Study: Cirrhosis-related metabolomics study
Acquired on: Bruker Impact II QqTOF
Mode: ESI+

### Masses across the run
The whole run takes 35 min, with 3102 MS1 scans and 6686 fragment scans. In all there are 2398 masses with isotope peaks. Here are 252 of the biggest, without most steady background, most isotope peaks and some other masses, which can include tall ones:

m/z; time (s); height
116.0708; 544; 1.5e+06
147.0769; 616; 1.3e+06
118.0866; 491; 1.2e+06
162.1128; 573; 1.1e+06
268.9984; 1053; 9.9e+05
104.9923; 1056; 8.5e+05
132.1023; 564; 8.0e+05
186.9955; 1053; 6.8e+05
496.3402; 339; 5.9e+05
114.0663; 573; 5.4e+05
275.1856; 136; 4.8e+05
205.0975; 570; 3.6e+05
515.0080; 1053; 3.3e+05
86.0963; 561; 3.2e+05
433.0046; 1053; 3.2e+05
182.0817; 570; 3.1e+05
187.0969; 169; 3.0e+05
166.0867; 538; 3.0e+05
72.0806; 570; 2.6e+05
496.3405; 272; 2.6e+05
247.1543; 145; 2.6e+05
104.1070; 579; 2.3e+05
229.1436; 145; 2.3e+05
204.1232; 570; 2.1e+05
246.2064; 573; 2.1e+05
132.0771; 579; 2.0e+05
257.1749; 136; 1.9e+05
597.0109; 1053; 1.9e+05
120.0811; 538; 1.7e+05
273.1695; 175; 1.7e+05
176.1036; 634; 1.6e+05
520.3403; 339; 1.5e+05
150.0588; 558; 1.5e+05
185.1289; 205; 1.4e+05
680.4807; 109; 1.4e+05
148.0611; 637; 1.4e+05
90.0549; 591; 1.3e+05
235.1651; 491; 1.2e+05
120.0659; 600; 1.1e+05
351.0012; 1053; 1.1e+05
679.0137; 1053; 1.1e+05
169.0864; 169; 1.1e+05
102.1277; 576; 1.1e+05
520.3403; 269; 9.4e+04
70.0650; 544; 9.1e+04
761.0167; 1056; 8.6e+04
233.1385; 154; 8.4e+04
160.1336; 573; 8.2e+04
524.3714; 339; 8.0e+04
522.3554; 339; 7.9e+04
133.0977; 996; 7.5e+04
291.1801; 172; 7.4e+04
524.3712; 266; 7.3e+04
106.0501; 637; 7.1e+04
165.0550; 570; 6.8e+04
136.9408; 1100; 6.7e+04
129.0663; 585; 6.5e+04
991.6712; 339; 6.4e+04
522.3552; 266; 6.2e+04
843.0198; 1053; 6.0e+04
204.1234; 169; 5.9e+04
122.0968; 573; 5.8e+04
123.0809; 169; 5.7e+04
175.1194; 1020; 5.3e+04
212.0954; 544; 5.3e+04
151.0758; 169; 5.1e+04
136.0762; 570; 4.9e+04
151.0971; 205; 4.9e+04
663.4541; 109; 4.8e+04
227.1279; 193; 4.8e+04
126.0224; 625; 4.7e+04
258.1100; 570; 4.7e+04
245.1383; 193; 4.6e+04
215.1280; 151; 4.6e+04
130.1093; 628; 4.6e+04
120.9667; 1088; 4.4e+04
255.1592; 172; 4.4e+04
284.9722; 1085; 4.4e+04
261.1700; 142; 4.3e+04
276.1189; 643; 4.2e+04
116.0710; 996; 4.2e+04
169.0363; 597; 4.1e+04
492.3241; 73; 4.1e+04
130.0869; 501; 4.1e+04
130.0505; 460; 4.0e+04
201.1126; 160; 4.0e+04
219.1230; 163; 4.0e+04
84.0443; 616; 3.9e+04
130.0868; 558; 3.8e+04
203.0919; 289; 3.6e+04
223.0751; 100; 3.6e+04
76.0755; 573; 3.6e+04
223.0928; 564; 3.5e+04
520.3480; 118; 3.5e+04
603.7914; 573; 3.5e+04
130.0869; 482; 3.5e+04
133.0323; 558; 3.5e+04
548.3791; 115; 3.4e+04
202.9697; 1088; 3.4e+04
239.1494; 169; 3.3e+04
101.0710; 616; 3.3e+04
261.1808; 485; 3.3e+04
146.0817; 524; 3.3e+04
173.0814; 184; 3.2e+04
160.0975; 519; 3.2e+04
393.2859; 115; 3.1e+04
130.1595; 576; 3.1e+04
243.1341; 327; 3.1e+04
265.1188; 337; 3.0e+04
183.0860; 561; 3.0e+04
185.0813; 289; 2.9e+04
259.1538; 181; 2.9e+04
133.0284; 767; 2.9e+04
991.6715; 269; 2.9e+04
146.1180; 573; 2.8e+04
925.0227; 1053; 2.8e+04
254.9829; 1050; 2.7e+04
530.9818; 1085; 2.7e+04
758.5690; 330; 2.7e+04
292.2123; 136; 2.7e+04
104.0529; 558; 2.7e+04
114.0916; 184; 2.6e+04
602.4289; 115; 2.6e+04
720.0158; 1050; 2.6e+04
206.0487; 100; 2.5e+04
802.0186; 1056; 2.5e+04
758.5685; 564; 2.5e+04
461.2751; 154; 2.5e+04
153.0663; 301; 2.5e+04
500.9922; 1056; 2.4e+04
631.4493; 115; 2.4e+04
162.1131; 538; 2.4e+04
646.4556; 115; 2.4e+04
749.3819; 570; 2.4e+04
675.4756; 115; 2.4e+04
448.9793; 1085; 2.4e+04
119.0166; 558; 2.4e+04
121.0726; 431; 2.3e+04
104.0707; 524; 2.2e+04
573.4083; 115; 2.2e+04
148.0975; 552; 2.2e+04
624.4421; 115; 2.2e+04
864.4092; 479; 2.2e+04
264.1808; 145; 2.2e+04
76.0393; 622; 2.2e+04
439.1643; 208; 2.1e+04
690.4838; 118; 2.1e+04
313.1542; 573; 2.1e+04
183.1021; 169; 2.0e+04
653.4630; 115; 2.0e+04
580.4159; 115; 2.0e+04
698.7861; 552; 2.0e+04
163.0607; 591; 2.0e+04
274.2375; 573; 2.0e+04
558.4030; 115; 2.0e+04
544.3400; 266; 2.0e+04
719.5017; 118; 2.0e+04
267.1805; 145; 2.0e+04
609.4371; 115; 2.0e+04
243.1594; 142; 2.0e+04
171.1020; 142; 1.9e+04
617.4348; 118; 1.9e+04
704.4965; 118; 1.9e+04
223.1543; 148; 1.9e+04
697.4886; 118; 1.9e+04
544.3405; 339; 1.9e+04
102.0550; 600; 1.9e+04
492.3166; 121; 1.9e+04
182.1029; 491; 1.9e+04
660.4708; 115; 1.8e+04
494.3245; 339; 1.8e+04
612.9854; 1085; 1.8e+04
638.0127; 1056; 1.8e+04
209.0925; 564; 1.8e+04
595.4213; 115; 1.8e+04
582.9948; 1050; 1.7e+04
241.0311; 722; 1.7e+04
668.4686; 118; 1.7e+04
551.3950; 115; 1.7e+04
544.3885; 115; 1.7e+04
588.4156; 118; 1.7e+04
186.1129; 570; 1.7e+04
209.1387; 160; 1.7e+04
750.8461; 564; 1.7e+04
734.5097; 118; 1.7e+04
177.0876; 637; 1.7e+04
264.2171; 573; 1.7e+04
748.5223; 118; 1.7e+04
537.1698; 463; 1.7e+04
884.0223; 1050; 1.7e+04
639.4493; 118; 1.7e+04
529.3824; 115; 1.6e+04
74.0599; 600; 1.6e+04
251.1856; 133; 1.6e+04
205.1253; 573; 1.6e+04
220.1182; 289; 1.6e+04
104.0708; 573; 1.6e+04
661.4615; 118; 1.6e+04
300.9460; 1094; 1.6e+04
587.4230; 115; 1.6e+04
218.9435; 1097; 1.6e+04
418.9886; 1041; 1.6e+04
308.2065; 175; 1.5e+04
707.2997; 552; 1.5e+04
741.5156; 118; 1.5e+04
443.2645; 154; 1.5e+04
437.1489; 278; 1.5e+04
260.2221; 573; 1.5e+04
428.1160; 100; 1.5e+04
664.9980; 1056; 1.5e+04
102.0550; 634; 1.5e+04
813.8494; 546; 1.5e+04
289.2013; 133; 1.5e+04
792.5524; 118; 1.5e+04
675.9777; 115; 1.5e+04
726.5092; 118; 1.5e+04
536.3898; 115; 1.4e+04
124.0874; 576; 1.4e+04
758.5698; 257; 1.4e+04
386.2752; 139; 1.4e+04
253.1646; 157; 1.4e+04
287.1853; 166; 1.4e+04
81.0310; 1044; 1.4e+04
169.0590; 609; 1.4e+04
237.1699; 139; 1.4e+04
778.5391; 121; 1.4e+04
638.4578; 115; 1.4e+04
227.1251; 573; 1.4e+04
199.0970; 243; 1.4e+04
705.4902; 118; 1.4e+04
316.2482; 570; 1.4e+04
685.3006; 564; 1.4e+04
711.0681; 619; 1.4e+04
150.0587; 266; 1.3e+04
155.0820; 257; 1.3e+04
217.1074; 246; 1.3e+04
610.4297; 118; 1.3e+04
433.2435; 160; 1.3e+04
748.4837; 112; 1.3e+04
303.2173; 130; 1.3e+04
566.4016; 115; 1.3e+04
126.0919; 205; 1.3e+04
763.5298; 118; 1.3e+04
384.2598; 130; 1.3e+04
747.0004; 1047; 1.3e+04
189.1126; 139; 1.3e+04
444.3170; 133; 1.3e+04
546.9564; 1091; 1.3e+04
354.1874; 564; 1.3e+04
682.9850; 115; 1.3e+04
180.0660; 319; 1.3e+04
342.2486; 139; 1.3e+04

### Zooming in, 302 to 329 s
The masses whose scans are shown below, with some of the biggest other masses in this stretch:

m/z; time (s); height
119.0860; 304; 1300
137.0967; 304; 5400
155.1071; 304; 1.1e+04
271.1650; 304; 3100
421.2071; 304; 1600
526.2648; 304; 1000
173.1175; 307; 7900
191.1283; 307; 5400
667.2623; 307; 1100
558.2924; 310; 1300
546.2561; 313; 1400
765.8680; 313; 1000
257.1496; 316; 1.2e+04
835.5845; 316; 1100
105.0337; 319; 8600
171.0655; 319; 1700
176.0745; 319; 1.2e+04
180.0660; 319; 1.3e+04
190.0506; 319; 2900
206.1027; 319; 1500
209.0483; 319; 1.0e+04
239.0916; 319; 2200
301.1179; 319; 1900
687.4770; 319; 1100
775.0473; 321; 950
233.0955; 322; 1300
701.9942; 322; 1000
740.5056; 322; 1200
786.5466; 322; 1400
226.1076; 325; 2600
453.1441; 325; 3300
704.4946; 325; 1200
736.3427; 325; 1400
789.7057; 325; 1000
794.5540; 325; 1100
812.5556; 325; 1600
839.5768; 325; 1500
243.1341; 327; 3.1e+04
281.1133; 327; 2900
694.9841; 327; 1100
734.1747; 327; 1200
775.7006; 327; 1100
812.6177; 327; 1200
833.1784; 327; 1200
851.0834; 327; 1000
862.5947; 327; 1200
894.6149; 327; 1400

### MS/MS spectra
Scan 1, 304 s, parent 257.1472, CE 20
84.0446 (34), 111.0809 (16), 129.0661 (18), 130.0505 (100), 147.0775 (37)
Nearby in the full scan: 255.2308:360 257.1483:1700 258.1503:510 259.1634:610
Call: C12H21N2O4+; most likely C12H20N2O4 as [M+H]+. No structure assigned. Likely class: Carboxylic acids and derivatives.
Ranked candidates for C12H20N2O4 [M+H]+: N(2)-[(2E)-3-methylhex-2-enoyl]-glutamine, CCCC(C)=CC(=O)NC(CCC(N)=O)C(=O)O: 15%; 5-amino-2-(hept-2-enoylamino)-5-oxopentanoic acid, CCCCC=CC(=O)NC(CCC(N)=O)C(=O)O (in silico): 14%; none of these: 71%
Peak assignments: 84.0446 C4H6NO+; 111.0809 C7H11O+; 129.0661 C5H9N2O2+; 130.0505 C5H8NO3+; 147.0775 C5H11N2O3+

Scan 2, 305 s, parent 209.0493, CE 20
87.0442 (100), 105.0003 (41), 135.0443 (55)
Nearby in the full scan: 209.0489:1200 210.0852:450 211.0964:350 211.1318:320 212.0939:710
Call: C7H13O5S+; most likely C7H12O5S as [M+H]+. No structure assigned. A better scan would help confirm this.
Ranked candidates for C7H12O5S [M+H]+: COC(=O)CCS(=O)CCC(=O)O (in silico): 18%; none of these: 82%
Peak assignments: 87.0442 C4H7O2+; 105.0003 C3H5O2S+

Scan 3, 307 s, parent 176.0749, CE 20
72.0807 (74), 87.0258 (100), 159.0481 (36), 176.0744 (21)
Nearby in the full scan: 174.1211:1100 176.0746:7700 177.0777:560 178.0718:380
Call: C7H14NO2S+; most likely C7H13NO2S as [M+H]+. No structure assigned.
Peak assignments: 72.0807 C4H10N+; 87.0258 C4H7S+ loss of C3H7NO2; 159.0481 C7H11O2S+ loss of NH3; 176.0744 C7H14NO2S+ (precursor)

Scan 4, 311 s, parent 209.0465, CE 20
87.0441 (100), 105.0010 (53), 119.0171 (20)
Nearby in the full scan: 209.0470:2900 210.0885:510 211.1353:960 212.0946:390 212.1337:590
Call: C7H13O5S+; most likely C7H12O5S as [M+H]+. No structure assigned.
Ranked candidates for C7H12O5S [M+H]+: COC(=O)CCS(=O)CCC(=O)O (in silico): 20%; none of these: 80%
Peak assignments: 87.0441 C4H7O2+; 105.0010 C3H5O2S+; 119.0171 C4H7O2S+ loss of C3H6O3

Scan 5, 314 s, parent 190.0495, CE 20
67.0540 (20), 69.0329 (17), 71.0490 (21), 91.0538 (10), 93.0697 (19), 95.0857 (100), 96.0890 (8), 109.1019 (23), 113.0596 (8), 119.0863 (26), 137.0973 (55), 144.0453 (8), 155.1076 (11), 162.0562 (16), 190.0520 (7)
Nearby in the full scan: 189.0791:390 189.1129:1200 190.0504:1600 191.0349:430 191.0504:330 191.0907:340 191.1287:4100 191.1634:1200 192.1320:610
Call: Composition C10H8NO3+; not identified further. A better scan would help confirm this. Much of the strong signal is not assigned to this ion.

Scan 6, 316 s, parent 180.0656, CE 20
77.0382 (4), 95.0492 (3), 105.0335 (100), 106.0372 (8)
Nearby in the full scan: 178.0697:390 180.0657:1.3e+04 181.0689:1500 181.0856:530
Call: Composition C9H10NO3+; not identified further. Likely class: Benzene and substituted derivatives.
Peak assignments: 77.0382 C6H5+; 105.0335 C7H5O+ loss of C2H5NO2

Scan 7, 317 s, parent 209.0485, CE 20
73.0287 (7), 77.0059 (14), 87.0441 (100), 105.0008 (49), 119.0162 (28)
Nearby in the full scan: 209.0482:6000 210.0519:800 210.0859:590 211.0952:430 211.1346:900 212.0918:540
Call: C7H13O5S+; most likely C7H12O5S as [M+H]+. No structure assigned.
Ranked candidates for C7H12O5S [M+H]+: COC(=O)CCS(=O)CCC(=O)O (in silico): 20%; none of these: 80%
Peak assignments: 73.0287 C3H5O2+; 77.0059 C2H5OS+; 87.0441 C4H7O2+; 105.0008 C3H5O2S+; 119.0162 C4H7O2S+ loss of C3H6O3

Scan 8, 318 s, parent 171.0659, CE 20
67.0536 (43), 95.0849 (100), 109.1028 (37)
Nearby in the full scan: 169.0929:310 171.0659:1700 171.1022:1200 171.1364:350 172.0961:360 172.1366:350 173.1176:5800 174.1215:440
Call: Composition C9H7N4+; not identified further. A better scan would help confirm this. Much of the strong signal is not assigned to this ion.

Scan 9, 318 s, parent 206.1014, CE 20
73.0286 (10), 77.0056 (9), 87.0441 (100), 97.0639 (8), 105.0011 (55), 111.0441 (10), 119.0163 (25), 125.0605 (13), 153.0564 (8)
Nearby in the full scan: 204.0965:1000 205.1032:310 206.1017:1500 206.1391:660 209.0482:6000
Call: Low-mass fragments fit 87.0441 C4H7O2+, 73.0286 C3H5O2+.

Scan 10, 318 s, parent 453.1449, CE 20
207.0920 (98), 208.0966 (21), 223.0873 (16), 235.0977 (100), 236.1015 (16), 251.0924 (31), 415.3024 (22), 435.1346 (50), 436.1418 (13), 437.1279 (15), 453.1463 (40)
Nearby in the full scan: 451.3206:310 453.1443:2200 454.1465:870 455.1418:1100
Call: Tentative composition C22H22ClN6O3+.
Peak assignments: 435.1346 C22H20ClN6O2+ loss of H2O; 453.1463 C22H22ClN6O3+ (precursor)

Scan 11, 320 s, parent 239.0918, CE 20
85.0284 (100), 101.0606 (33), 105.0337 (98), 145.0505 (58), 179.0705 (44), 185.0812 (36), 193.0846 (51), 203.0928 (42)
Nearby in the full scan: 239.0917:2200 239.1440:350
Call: C12H15O5+; most likely C12H14O5 as [M+H]+. No structure assigned.
Peak assignments: 85.0284 C4H5O2+; 101.0606 C5H9O2+; 105.0337 C7H5O+; 145.0505 C6H9O4+ loss of C6H6O; 179.0705 C10H11O3+ loss of C2H4O2; 185.0812 C9H13O4+ loss of C3H2O; 193.0846 C11H13O3+ loss of CH2O2

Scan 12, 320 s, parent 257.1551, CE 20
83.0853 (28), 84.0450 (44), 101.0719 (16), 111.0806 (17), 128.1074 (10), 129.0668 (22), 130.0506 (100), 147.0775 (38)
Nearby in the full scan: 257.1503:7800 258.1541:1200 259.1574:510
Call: Low-mass fragments fit 83.0853 C6H11+.

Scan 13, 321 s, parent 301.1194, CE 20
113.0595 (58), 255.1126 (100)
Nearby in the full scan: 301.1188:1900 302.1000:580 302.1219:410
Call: Tentative composition C16H17N2O4+.
Peak assignments: 113.0595 C6H9O2+; 255.1126 C15H15N2O2+ loss of CH2O2

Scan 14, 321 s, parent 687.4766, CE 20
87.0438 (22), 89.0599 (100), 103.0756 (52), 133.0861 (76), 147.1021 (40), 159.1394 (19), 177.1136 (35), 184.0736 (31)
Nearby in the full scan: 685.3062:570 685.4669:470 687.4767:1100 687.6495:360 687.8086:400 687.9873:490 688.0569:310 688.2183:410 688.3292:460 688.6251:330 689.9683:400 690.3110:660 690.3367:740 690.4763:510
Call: Low-mass fragments fit 89.0599 C4H9O2+, 87.0438 C4H7O2+. The spectrum may be mixed.

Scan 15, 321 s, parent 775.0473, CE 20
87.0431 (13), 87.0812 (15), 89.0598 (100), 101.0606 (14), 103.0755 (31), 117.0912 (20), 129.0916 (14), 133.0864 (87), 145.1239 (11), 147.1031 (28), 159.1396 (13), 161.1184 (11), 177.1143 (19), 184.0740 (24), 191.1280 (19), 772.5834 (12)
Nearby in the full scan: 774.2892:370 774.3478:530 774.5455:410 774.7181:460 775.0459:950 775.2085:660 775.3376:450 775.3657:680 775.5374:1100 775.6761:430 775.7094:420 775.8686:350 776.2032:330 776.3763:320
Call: Low-mass fragments fit 159.1396 C9H19O2+, 145.1239 C8H17O2+, 89.0598 C4H9O2+, 87.0431 C4H7O2+. The spectrum may be mixed.

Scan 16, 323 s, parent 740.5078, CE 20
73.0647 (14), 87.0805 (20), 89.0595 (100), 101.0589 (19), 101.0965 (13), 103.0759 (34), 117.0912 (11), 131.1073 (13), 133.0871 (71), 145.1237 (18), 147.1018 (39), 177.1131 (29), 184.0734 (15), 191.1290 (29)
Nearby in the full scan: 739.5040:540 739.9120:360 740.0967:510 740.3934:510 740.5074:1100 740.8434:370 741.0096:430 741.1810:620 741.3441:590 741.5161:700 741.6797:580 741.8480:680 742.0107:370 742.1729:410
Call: Low-mass fragments fit 89.0595 C4H9O2+. Candidate ion formulas, none certain: C37H75NO11P+, score 0.32; C38H75ClNO10+, score 0.12. The spectrum may be mixed.

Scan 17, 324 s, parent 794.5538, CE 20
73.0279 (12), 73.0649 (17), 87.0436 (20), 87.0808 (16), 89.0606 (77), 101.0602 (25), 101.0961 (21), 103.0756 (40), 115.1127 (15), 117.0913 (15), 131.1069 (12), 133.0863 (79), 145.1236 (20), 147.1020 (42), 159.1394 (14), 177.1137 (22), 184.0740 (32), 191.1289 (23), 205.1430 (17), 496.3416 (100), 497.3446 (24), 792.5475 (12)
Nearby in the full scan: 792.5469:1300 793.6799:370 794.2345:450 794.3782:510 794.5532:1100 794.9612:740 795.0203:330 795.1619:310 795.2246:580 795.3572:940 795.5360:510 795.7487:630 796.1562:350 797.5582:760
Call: Low-mass fragments fit 89.0606 C4H9O2+, 87.0436 C4H7O2+, 73.0279 C3H5O2+. The spectrum may be mixed.

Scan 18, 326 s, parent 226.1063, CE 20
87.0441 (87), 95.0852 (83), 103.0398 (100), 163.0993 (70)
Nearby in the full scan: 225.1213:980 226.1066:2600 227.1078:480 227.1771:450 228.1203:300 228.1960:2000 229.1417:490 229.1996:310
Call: Composition C11H16NO4+; not identified further. This ion alone may not settle the call.
Peak assignments: 87.0441 C4H7O2+; 95.0852 C7H11+; 103.0398 C4H7O3+

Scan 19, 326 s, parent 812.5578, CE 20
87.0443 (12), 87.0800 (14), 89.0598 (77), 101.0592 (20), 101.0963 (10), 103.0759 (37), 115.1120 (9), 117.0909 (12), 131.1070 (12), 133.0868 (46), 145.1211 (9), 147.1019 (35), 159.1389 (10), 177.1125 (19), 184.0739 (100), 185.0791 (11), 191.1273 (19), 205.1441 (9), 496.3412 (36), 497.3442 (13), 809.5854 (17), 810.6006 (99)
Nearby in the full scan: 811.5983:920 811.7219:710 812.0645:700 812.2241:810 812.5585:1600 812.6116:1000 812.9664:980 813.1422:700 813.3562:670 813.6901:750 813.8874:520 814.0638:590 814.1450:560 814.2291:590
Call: Low-mass fragments fit 89.0598 C4H9O2+, 87.0443 C4H7O2+. The spectrum may be mixed.

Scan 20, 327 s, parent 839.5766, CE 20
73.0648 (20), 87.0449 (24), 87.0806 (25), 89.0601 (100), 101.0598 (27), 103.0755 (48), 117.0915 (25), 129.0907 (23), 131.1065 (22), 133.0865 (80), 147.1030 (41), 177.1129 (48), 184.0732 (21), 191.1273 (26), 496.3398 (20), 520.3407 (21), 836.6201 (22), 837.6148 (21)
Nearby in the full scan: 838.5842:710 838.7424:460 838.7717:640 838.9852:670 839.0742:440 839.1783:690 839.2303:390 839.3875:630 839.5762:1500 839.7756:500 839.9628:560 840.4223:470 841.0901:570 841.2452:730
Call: Low-mass fragments fit 89.0601 C4H9O2+, 87.0449 C4H7O2+. The spectrum may be mixed.

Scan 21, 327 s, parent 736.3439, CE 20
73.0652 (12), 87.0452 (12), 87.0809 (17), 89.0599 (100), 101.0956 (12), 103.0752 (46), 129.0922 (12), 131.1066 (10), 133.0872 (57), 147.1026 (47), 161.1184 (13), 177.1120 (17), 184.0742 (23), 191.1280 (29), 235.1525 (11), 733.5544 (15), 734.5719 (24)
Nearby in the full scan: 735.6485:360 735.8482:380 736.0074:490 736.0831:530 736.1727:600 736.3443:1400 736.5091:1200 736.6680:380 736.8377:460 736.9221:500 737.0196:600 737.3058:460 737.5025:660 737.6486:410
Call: Low-mass fragments fit 89.0599 C4H9O2+, 87.0452 C4H7O2+. Candidate ion formulas, none certain: C33H54NO17+, score 0.20. The spectrum may be mixed.

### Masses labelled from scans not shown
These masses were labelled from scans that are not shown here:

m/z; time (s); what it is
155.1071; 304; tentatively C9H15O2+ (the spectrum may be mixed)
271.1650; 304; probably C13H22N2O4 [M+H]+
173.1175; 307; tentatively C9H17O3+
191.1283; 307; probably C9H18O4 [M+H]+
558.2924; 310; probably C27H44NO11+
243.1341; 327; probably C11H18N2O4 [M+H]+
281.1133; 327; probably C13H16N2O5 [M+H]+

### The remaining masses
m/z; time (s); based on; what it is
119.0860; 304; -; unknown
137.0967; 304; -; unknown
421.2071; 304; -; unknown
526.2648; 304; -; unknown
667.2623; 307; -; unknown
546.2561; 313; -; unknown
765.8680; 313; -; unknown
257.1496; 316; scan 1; probably C12H20N2O4 [M+H]+
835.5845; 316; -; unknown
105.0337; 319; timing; probably an in-source fragment of the molecule that gives 180.0660 (C9H10NO3+)
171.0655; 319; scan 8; probably C9H7N4+ (the spectrum may be mixed)
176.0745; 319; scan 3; probably C7H13NO2S [M+H]+
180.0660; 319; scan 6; C9H10NO3+
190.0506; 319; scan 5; probably C10H8NO3+ (the spectrum may be mixed)
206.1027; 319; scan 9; unknown
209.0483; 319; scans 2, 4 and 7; probably C7H12O5S [M+H]+
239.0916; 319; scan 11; probably C12H14O5 [M+H]+
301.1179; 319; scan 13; tentatively C16H17N2O4+
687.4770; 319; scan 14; unknown
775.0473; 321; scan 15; unknown
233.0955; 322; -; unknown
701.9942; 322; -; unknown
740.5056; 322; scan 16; unknown
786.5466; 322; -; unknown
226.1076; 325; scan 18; probably C11H16NO4+
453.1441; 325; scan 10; tentatively C22H22ClN6O3+
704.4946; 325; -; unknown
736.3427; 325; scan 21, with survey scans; probably an isotope peak of 736.0129
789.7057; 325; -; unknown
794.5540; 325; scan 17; unknown
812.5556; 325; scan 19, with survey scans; probably an isotope peak of 812.0657
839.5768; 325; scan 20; unknown
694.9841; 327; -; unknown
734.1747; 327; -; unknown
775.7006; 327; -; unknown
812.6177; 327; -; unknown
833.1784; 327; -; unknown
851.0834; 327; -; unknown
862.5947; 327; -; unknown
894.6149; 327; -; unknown